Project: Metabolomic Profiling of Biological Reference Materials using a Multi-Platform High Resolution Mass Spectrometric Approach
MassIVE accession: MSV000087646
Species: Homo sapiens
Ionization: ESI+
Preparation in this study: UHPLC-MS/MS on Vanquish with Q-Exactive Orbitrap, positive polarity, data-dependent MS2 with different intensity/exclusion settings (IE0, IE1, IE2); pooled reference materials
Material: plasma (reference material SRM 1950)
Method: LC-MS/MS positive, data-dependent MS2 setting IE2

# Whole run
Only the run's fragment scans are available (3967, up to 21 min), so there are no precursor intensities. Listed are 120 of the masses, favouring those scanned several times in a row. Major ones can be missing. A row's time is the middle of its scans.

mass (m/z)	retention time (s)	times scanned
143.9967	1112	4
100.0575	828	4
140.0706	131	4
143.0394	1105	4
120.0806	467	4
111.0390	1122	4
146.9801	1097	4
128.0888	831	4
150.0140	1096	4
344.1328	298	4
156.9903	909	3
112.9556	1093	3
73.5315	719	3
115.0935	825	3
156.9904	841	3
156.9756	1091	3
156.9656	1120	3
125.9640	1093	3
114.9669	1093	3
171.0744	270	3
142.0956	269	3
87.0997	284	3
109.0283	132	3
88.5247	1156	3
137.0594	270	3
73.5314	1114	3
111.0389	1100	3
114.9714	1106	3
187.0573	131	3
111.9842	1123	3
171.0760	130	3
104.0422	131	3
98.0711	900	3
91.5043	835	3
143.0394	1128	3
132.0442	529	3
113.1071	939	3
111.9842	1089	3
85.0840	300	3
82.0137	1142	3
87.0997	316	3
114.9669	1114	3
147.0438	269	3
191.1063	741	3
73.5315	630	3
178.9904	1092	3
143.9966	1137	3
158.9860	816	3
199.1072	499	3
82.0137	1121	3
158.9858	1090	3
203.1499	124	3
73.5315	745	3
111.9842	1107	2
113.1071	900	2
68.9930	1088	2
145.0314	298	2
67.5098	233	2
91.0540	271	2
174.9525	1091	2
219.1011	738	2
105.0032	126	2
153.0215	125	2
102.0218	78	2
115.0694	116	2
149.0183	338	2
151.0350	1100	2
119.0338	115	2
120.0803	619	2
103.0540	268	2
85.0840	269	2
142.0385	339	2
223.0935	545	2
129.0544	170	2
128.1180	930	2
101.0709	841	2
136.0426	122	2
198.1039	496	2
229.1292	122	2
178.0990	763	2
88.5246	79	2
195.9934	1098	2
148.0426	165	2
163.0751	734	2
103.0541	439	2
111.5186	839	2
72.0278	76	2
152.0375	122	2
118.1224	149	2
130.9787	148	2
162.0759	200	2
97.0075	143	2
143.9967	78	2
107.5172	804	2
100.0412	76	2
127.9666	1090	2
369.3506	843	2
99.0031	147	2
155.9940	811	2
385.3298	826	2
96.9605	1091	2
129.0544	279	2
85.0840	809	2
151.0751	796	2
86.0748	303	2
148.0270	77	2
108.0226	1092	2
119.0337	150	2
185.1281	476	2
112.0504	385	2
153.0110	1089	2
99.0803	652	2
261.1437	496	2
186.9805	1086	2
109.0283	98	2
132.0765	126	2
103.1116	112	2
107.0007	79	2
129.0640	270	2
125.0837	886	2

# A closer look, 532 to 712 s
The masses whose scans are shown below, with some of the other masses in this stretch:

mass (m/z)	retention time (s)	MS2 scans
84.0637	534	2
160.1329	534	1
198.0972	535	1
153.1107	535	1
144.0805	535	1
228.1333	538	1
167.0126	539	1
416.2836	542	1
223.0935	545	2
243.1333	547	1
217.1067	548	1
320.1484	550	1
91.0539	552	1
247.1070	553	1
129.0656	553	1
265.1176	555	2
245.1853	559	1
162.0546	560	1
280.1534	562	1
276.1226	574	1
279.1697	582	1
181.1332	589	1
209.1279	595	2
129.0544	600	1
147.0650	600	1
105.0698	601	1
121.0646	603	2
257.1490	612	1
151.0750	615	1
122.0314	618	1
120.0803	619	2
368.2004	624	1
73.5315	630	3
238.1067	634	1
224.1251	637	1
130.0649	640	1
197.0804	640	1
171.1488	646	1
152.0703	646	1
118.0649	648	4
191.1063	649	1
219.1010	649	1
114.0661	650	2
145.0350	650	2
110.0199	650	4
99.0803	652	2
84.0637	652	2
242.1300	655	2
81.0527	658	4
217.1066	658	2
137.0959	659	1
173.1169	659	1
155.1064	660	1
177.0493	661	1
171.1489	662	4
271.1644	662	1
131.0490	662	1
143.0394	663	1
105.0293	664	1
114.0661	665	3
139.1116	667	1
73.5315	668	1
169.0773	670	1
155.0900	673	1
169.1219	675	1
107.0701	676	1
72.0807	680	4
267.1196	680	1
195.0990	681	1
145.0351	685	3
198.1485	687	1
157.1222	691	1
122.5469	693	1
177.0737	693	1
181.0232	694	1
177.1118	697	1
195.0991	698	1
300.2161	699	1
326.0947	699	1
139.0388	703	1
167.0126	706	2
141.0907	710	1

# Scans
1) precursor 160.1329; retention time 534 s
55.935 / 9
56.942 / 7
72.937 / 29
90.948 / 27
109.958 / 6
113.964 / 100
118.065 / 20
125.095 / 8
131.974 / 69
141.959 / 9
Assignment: Best ion formula, uncertain: C8H18NO2+. Some main peaks are unassigned, so the spectrum may be mixed.

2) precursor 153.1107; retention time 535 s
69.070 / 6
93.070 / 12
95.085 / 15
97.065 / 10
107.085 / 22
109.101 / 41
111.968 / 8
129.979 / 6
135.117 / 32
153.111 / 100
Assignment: Unknown.

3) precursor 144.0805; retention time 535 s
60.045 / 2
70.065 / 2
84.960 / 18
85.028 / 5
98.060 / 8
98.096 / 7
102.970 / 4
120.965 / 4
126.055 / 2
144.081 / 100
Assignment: Ion formula C10H10N+; adduct and structure open. This ion alone may not settle the call.

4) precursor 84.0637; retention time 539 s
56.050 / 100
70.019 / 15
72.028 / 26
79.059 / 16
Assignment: Ion C4H7N2+, likely [M+H]+ of C4H6N2; structure open. What was isolated is the M+1 isotope of that ion. Estimated probability 0.74.

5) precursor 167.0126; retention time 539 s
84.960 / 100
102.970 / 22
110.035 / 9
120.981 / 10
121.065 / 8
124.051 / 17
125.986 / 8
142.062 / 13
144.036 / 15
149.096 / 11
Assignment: Unassigned.

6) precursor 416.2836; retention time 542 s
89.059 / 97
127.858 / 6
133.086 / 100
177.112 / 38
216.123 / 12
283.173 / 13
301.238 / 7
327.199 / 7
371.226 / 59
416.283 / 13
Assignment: Ion C18H42NO9+, likely [M+NH4]+ of C18H38O9; structure open. Estimated probability 0.83. Likely class: Organooxygen compounds.
Peak assignments:
- 89.059 C4H9O2+
- 133.086 C6H13O3+
- 177.112 C8H17O4+
- 216.123 C10H18NO4+
- 301.238 C17H33O4+
- 371.226 C16H35O9+ (C2H7N lost)
- 416.283 C18H42NO9+ precursor
Possible structures for C18H38O9 [M+NH4]+ (probability):
- 3,6,9,12,15,18,21,24-octaoxahexacosan-1-ol, CCOCCOCCOCCOCCOCCOCCOCCOCCO 0.41
- other 0.59

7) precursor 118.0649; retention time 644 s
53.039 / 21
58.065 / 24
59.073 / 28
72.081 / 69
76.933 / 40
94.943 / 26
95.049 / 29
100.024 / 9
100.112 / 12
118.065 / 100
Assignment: Ion formula C8H8N+; adduct and structure open.

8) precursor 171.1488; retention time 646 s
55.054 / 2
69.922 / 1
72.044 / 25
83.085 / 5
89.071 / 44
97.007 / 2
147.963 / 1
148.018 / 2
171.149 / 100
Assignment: Ion C9H19N2O+, likely [M+H]+ of C9H18N2O; structure open. Estimated probability 0.90.
Peak assignments:
- 55.054 C4H7+ (C5H12N2O lost)
- 72.044 C3H6NO+ (C6H13N lost)
- 83.085 C6H11+ (C3H8N2O lost)
- 89.071 C3H9N2O+ (C6H10 lost)
- 171.149 C9H19N2O+ precursor
Possible structures for C9H18N2O [M+H]+ (probability):
- 3-Cyclohexyl-1,1-dimethylurea, CN(C)C(=O)NC1CCCCC1 0.28
- other 0.72

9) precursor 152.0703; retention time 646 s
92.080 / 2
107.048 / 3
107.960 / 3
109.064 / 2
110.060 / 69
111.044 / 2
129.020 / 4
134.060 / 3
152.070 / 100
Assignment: Likely Acetaminophen, CC(=O)Nc1ccc(O)cc1 (C8H9NO2, [M+H]+). Estimated probability 0.72.
Peak assignments:
- 110.060 C6H8NO+ (C2H2O lost)
- 134.060 C8H8NO+ (H2O lost)
- 152.070 C8H10NO2+ precursor
Possible structures for C8H9NO2 [M+H]+ (probability):
- Acetaminophen, CC(=O)Nc1ccc(O)cc1 0.72
- other 0.28

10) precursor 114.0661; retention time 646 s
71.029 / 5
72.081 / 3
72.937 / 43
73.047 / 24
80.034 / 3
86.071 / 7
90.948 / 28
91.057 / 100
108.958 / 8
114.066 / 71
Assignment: Best ion formula, uncertain: C4H8N3O+. This spectrum alone may not be enough to confirm it. Some main peaks are unassigned, so the spectrum may be mixed.

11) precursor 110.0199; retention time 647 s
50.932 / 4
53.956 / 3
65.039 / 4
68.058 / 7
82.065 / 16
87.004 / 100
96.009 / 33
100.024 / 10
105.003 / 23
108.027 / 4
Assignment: Likely inorganic or metal-containing ion. A better scan would help confirm this. Estimated probability 0.90.

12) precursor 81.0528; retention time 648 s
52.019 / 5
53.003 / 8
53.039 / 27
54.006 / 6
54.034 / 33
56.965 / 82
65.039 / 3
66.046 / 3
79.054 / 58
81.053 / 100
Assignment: Unknown.

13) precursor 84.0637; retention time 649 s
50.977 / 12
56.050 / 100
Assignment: Ion C4H7N2+, likely [M+H]+ of C4H6N2; structure open. What was isolated is the M+1 isotope of that ion. Estimated probability 0.75.

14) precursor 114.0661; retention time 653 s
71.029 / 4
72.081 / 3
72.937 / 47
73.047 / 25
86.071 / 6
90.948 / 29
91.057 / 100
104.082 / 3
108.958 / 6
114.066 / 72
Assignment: Best ion formula, uncertain: C4H8N3O+. This spectrum alone may not be enough to confirm it. Some main peaks are unassigned, so the spectrum may be mixed.

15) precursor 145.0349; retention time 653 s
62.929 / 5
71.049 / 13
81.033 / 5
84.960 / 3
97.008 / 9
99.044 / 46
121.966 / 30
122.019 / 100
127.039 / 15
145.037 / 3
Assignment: Fragments with one fitting formula: 99.044 C5H7O2+, 71.049 C4H7O+.

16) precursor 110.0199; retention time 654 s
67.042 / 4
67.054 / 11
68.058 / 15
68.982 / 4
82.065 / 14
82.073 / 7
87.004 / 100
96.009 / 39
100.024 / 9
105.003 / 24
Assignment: Likely inorganic or metal-containing ion. A better scan would help confirm this. Estimated probability 0.90.

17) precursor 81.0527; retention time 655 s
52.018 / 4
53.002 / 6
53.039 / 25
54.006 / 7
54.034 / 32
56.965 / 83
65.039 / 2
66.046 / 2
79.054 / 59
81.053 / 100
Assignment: No confident match or formula.

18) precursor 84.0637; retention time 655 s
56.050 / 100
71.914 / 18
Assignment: Ion C4H7N2+, likely [M+H]+ of C4H6N2; structure open. What was isolated is the M+1 isotope of that ion. Estimated probability 0.91.

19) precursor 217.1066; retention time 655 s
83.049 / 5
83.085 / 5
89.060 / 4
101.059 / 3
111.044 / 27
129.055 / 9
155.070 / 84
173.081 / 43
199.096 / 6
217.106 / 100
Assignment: [M+H]+ of C10H16O5; a weak lead is Lactone G (AA-DEG), O=C1CCCCC(=O)OCCOCCO1 or something close to it. Estimated probability 0.62.
Peak assignments:
- 83.049 C5H7O+ (C5H10O4 lost)
- 83.085 C6H11+ (C4H6O5 lost)
- 89.060 C4H9O2+ (C6H8O3 lost)
- 111.044 C6H7O2+ (C4H10O3 lost)
- 129.055 C6H9O3+ (C4H8O2 lost)
- 155.070 C8H11O3+ (C2H6O2 lost)
- 173.081 C8H13O4+ (C2H4O lost)
- 199.096 C10H15O4+ (H2O lost)
- 217.106 C10H17O5+ precursor
Possible structures for C10H16O5 [M+H]+ (probability):
- Lactone G (AA-DEG), O=C1CCCCC(=O)OCCOCCO1 0.35
- other 0.65

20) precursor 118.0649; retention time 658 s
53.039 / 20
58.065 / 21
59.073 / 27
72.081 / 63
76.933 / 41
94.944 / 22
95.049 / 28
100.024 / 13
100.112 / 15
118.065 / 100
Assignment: Ion formula C8H8N+; adduct and structure open.

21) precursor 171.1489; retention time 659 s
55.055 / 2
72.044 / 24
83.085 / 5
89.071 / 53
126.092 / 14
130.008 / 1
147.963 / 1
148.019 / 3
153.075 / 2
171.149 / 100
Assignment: Ion C9H19N2O+, likely [M+H]+ of C9H18N2O; structure open. Estimated probability 0.88.
Peak assignments:
- 72.044 C3H6NO+ (C6H13N lost)
- 83.085 C6H11+ (C3H8N2O lost)
- 89.071 C3H9N2O+ (C6H10 lost)
- 126.092 C7H12NO+ (C2H7N lost)
- 171.149 C9H19N2O+ precursor
Possible structures for C9H18N2O [M+H]+ (probability):
- 3-Cyclohexyl-1,1-dimethylurea, CN(C)C(=O)NC1CCCCC1 0.27
- other 0.73

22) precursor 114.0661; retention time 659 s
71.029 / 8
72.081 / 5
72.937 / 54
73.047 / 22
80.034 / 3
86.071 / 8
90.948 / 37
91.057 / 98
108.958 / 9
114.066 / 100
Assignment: Best ion formula, uncertain: C4H8N3O+. This spectrum alone may not be enough to confirm it. Some main peaks are unassigned, so the spectrum may be mixed.

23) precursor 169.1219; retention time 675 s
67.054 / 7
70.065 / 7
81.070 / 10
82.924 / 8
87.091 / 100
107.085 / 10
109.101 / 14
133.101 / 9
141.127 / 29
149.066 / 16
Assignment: Ion C10H17O2+, likely [M+H]+ of C10H16O2; structure open. Some main peaks are unassigned, so the spectrum may be mixed.

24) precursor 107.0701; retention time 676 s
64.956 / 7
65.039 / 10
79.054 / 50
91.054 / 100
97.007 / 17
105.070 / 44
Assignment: Best ion formula, uncertain: C4H11O3+. A better scan would help confirm this.

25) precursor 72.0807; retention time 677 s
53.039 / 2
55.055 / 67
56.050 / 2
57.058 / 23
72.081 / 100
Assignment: Ion C4H10N+, likely [M+H]+ of C4H9N; structure open. Estimated probability 0.92.
Peak assignments:
- 55.055 C4H7+ (NH3 lost)
- 72.081 C4H10N+ precursor
Possible structures (probability):
- Pyrrolidine, C1CCNC1 as [M+H]+ 0.38
- 1-amino-2-methylpropan-2-ol, CC(C)(O)CN as [M+H-H2O]+ 0.05
- other 0.57

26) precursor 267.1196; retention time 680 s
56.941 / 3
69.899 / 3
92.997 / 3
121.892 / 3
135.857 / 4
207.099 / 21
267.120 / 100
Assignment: Best ion formula, uncertain: C12H20NaO5+. Estimated probability 0.75.
Peak assignments:
- 207.099 C10H16NaO3+ (C2H4O2 lost)
- 267.120 C12H20NaO5+ precursor

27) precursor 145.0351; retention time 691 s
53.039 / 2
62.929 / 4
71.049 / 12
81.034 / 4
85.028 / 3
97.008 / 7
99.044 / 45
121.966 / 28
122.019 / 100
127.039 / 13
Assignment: Fragments with one fitting formula: 99.044 C5H7O2+, 71.049 C4H7O+.

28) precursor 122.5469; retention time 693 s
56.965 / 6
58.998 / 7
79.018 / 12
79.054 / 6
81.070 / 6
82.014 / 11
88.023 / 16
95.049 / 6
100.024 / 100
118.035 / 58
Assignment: No annotation.

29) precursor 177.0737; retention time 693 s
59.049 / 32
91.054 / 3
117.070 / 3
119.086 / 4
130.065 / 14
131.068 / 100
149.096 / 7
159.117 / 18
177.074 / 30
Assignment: Neutral losses: CH2O2 to 131.068.

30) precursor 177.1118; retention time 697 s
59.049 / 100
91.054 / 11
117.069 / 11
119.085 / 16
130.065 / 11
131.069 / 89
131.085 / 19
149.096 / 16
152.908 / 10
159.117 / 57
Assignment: Best ion formula, uncertain: C8H17O4+.

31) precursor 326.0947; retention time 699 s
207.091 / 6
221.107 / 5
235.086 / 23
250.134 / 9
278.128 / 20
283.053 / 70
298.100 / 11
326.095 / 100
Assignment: Best ion formula, uncertain: C17H16N3O2S+. Estimated probability 0.80.
Peak assignments:
- 207.091 C14H11N2+ (C3H5NO2S lost)
- 221.107 C15H13N2+ (C2H3NO2S lost)
- 235.086 C15H11N2O+ (C2H5NOS lost)
- 250.134 C16H16N3+ (CO2S lost)
- 278.128 C17H16N3O+ (OS lost)
- 283.053 C15H11N2O2S+ (C2H5N lost)
- 298.100 C16H16N3OS+ (CO lost)
- 326.095 C17H16N3O2S+ precursor

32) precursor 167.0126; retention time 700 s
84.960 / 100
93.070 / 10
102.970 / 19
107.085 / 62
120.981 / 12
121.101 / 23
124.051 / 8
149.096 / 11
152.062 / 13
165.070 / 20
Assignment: Likely inorganic or metal-containing ion. A better scan would help confirm this. Estimated probability 0.78.

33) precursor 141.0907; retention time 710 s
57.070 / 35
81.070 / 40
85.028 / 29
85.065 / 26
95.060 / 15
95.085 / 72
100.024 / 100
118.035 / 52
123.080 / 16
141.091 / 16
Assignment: Ion formula C8H13O2+; adduct and structure open. Estimated probability 0.96.
Peak assignments:
- 57.070 C4H9+ (C4H4O2 lost)
- 81.070 C6H9+ (C2H4O2 lost)
- 85.028 C4H5O2+ (C4H8 lost)
- 85.065 C5H9O+ (C3H4O lost)
- 95.085 C7H11+ (CH2O2 lost)
- 123.080 C8H11O+ (H2O lost)
- 141.091 C8H13O2+ precursor

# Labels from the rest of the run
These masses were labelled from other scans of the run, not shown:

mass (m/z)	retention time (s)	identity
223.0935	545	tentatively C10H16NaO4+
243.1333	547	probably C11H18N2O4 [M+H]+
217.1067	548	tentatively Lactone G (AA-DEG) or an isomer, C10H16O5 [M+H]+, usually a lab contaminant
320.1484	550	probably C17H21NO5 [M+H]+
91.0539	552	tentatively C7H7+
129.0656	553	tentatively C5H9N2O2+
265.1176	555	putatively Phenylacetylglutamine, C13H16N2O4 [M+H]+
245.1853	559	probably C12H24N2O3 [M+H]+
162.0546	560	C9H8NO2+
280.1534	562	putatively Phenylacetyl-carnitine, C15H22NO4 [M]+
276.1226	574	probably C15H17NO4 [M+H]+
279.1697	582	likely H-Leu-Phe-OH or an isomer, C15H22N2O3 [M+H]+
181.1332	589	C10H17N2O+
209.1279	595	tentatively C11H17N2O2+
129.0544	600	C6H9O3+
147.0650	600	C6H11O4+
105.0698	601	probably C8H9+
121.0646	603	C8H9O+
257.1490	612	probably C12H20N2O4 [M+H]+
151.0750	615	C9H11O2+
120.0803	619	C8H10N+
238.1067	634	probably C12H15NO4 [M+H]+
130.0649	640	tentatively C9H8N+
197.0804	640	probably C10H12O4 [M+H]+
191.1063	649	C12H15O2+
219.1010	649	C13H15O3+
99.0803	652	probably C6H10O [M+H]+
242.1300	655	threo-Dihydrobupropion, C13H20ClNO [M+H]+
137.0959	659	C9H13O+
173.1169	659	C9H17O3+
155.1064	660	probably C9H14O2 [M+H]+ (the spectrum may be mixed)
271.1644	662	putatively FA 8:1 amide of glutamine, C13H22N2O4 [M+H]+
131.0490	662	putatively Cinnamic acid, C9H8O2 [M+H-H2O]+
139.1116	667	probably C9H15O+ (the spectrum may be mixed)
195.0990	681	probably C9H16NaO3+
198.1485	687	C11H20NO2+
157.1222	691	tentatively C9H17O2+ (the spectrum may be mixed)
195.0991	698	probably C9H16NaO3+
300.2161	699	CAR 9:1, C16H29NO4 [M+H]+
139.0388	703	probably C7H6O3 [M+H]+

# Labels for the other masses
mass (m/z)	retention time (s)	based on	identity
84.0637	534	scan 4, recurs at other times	perhaps an isotope peak of C4H7N2+ (perhaps background, or a peak's tail)
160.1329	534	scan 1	tentatively C8H18NO2+ (the spectrum may be mixed)
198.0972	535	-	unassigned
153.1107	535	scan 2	unassigned
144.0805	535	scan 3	probably C10H10N+
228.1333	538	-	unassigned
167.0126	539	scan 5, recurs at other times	unassigned (perhaps background, or a peak's tail)
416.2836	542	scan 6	probably C18H38O9 [M+NH4]+
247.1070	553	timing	probably [M+H-H2O]+ of the molecule that gives 265.1176 (putatively Phenylacetylglutamine)
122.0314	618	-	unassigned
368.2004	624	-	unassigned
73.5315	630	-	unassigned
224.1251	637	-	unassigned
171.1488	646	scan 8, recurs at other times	probably C9H18N2O [M+H]+ (perhaps background, or a peak's tail)
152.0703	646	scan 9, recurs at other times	likely Acetaminophen, C8H9NO2 [M+H]+ (perhaps background, or a peak's tail)
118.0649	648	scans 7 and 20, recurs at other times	probably C8H8N+ (perhaps background, or a peak's tail)
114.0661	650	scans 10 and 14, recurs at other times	tentatively C4H8N3O+ (the spectrum may be mixed) (perhaps background, or a peak's tail)
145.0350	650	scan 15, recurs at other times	unassigned (perhaps background, or a peak's tail)
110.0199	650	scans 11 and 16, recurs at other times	probably an inorganic or metal-containing ion (perhaps background, or a peak's tail)
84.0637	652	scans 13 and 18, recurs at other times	perhaps an isotope peak of C4H7N2+ (perhaps background, or a peak's tail)
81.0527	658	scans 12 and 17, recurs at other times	unassigned (perhaps background, or a peak's tail)
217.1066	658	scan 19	tentatively Lactone G (AA-DEG) or an isomer, C10H16O5 [M+H]+, usually a lab contaminant
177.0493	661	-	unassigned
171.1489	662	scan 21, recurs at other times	probably C9H18N2O [M+H]+ (perhaps background, or a peak's tail)
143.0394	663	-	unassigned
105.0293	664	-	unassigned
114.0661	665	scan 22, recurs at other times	tentatively C4H8N3O+ (the spectrum may be mixed) (perhaps background, or a peak's tail)
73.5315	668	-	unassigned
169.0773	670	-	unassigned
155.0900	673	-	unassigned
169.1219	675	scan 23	probably C10H16O2 [M+H]+ (the spectrum may be mixed)
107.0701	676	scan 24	tentatively C4H11O3+
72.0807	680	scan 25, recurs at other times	probably C4H9N [M+H]+ (perhaps background, or a peak's tail)
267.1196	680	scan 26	tentatively C12H20NaO5+
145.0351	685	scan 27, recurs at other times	unassigned (perhaps background, or a peak's tail)
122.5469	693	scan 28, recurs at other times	unassigned (perhaps background, or a peak's tail)
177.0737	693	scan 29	unassigned
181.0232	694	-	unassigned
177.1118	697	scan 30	tentatively C8H17O4+
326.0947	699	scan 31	tentatively C17H16N3O2S+
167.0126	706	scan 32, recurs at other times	probably an inorganic or metal-containing ion (perhaps background, or a peak's tail)
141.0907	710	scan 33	C8H13O2+

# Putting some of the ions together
- At 555 s, 2 masses probably come from one molecule, putatively Phenylacetylglutamine (C13H16N2O4): 265.1176 [M+H]+ and 247.1070 [M+H-H2O]+.